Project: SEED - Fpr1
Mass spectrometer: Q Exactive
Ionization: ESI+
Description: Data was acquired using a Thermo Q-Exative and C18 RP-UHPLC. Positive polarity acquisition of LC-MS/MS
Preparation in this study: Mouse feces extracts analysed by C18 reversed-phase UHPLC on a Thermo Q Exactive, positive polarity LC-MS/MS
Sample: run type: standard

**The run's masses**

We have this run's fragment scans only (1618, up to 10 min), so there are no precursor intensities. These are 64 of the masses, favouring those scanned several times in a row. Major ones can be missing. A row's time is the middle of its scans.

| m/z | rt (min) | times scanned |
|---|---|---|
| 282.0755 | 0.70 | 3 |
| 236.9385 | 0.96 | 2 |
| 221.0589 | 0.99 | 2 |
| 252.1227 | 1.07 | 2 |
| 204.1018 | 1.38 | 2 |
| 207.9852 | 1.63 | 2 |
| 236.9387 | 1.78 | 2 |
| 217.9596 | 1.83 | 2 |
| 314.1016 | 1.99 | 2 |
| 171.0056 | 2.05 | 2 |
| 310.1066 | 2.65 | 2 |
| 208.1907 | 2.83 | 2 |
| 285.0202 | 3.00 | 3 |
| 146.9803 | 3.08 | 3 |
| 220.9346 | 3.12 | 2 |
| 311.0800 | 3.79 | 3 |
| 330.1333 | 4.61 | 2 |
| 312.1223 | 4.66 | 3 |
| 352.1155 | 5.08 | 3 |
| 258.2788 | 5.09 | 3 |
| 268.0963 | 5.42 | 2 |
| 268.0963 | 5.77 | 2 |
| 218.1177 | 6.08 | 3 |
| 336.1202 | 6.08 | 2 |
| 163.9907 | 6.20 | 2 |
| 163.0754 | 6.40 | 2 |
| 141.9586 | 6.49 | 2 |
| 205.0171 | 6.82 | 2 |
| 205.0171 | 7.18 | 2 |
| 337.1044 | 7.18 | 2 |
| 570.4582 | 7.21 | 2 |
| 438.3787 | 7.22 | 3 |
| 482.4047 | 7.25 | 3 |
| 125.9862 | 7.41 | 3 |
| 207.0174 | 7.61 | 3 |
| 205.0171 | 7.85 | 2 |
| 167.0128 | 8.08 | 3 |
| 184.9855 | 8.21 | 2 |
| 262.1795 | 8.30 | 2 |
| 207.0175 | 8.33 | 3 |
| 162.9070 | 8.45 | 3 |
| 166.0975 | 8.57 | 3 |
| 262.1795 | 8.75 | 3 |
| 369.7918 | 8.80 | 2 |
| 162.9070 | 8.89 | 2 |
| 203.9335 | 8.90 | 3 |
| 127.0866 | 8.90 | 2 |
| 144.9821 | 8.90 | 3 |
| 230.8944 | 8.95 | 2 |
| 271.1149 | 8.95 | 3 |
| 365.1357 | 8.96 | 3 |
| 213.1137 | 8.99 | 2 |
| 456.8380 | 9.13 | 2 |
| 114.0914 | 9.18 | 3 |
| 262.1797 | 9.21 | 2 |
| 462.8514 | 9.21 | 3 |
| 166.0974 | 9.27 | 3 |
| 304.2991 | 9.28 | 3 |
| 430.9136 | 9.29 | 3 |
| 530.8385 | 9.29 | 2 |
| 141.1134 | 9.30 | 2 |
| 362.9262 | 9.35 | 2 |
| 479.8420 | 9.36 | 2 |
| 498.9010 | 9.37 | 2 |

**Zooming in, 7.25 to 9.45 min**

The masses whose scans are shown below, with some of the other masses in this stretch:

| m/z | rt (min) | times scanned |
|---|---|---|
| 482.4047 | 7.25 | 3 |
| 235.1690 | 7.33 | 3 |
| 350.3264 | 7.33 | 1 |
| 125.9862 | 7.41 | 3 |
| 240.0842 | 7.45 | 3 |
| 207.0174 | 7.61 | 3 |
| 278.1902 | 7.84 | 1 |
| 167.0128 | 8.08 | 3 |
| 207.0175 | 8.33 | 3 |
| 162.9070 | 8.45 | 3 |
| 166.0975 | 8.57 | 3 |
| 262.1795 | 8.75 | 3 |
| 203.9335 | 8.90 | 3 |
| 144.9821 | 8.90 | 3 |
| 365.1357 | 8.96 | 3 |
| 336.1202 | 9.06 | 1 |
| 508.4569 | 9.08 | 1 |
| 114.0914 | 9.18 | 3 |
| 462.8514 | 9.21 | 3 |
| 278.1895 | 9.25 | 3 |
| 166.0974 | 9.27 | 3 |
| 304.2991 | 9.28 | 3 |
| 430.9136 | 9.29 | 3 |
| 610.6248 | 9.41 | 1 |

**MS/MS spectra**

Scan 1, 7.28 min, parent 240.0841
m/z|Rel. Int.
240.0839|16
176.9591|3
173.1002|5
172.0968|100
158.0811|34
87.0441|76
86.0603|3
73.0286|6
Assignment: Best ion formula, uncertain: C9H15NNaO5+. This ion alone may not settle the call. Confidence 0.84.
Annotated peaks:
- m/z 73.0286 C3H5O2+
- m/z 87.0441 C4H7O2+
- m/z 158.0811 C7H12NO3+ loss of C2H3NaO2
- m/z 172.0968 C8H14NO3+ loss of CHNaO2
- m/z 240.0839 precursor

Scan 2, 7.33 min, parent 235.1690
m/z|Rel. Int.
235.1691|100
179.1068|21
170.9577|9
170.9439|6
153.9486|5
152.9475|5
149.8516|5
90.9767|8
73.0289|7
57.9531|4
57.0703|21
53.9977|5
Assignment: [M+H]+ of C15H22O2; best candidate, uncertain: 3,5-Ditert-butyl-4-hydroxybenzaldehyde, CC(C)(C)c1cc(C=O)cc(C(C)(C)C)c1O. A better scan would help confirm this. Confidence 0.56.
Possible structures for C15H22O2 [M+H]+ (probability):
- 3,5-Ditert-butyl-4-hydroxybenzaldehyde, CC(C)(C)c1cc(C=O)cc(C(C)(C)C)c1O: 56%
- 3,5-Di-tert-butylsalicylaldehyde, CC(C)(C)c1cc(C=O)c(O)c(C(C)(C)C)c1: 18%
- 3,6-ditert-butyl-2-hydroxybenzaldehyde, CC(C)(C)c1ccc(C(C)(C)C)c(C=O)c1O: 3%
- none of these: 23%
Annotated peaks:
- m/z 57.0703 C4H9+
- m/z 73.0289 C3H5O2+
- m/z 179.1068 C11H15O2+ loss of C4H8
- m/z 235.1691 precursor

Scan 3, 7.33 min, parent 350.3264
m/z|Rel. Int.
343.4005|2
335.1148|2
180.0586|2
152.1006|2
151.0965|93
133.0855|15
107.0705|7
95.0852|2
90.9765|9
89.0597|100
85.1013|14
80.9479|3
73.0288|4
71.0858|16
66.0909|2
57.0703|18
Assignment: Tentatively 2-[2-(2-tridecoxyethoxy)ethoxy]ethanol, CCCCCCCCCCCCCOCCOCCOCCO or a related isomer (C19H40O4, [M+NH4]+). Confidence 0.57.
Annotated peaks:
- m/z 57.0703 C4H9+
- m/z 71.0858 C5H11+
- m/z 73.0288 C3H5O2+
- m/z 85.1013 C6H13+
- m/z 107.0705 C4H11O3+
- m/z 151.0965 C6H15O4+

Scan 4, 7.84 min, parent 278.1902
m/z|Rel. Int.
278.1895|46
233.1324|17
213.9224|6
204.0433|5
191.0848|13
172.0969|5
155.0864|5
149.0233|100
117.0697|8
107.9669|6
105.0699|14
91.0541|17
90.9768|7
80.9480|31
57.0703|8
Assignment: Ion formula C20H24N+; adduct and structure open. Some main peaks are unassigned, so the spectrum may be mixed.

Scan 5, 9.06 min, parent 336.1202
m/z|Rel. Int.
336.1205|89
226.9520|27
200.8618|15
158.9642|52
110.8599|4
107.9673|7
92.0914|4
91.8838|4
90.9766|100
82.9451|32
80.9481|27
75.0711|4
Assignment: Ion formula C18H19NNaO4+; adduct and structure open. This ion alone may not settle the call. Some main peaks are unassigned, so the spectrum may be mixed.

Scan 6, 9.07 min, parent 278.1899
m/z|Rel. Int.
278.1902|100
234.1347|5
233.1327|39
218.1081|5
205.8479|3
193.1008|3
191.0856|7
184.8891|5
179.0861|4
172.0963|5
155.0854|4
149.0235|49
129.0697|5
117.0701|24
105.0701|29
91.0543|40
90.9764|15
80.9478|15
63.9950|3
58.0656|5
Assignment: Ion formula C20H24N+; adduct and structure open. Confidence 1.00. Likely class: Dibenzocycloheptenes.
Annotated peaks:
- m/z 58.0656 C3H8N+
- m/z 91.0543 C7H7+
- m/z 105.0701 C8H9+
- m/z 117.0701 C9H9+
- m/z 129.0697 C10H9+
- m/z 155.0854 C12H11+
- m/z 179.0861 C14H11+ loss of C6H13N
- m/z 191.0856 C15H11+ loss of C5H13N
- m/z 193.1008 C15H13+ loss of C5H11N
- m/z 218.1081 C17H14+•
- m/z 233.1327 C18H17+ loss of C2H7N
- m/z 278.1902 precursor

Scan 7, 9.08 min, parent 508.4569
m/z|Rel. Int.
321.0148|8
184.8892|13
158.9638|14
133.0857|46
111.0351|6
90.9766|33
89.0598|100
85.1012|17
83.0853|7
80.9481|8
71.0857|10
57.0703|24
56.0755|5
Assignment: Likely formula C28H58O6 ([M+NH4]+, ion C28H62NO6+). Confidence 0.89. Likely class: Organooxygen compounds.
Possible structures for C28H58O6 [M+NH4]+ (probability):
- 2-[2-[2-[2-(2-octadecoxyethoxy)ethoxy]ethoxy]ethoxy]ethanol, CCCCCCCCCCCCCCCCCCOCCOCCOCCOCCOCCO: 49%
- none of these: 51%
Annotated peaks:
- m/z 57.0703 C4H9+
- m/z 71.0857 C5H11+
- m/z 83.0853 C6H11+
- m/z 85.1012 C6H13+

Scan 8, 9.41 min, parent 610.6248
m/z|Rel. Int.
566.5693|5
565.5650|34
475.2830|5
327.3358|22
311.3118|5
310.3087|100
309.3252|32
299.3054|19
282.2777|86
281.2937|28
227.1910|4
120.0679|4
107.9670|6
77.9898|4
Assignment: Neutral losses: C2H7N to 565.5650. Tentative formulas, best first: C38H80N3O2+, score 0.71. Top candidate: [M+H]+ of C38H79N3O2. Under C38H80N3O2+: assigned ions: 565.5650 C36H73N2O2+, 327.3358 C20H43N2O+, 310.3087 C20H40NO+, 309.3252 C20H41N2+, 299.3054 C18H39N2O+, 282.2777 C18H36NO+, 281.2937 C18H37N2+. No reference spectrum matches.

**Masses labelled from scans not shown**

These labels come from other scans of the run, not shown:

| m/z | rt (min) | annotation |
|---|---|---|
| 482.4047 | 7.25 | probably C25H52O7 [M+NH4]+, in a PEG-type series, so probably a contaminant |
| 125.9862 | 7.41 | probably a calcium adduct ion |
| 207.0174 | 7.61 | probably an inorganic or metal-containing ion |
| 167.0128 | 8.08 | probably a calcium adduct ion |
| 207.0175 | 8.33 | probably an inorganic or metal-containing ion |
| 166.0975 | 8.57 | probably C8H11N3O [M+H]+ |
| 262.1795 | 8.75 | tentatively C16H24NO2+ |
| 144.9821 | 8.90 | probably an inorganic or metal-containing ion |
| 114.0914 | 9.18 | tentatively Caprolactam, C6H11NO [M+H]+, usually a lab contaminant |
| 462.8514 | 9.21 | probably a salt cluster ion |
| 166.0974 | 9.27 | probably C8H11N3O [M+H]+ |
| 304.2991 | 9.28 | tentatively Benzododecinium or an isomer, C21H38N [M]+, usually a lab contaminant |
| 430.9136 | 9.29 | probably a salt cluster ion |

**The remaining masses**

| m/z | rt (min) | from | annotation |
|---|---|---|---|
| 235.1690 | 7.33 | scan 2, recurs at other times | tentatively 3,5-Ditert-butyl-4-hydroxybenzaldehyde, C15H22O2 [M+H]+, usually a lab contaminant (perhaps background, or a peak's tail) |
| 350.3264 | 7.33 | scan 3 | tentatively 2-[2-(2-tridecoxyethoxy)ethoxy]ethanol or an isomer, C19H40O4 [M+NH4]+, usually a lab contaminant |
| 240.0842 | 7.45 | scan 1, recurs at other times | tentatively C9H15NNaO5+ (perhaps background, or a peak's tail) |
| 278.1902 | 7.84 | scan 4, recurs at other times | probably C20H24N+ (the spectrum may be mixed) (perhaps background, or a peak's tail) |
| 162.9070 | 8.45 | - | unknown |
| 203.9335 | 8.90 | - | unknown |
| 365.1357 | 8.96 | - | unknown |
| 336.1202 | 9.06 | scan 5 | probably C18H19NNaO4+ (the spectrum may be mixed) |
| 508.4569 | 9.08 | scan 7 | probably C28H58O6 [M+NH4]+ |
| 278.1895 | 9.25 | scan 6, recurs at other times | C20H24N+ (perhaps background, or a peak's tail) |
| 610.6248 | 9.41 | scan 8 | unknown |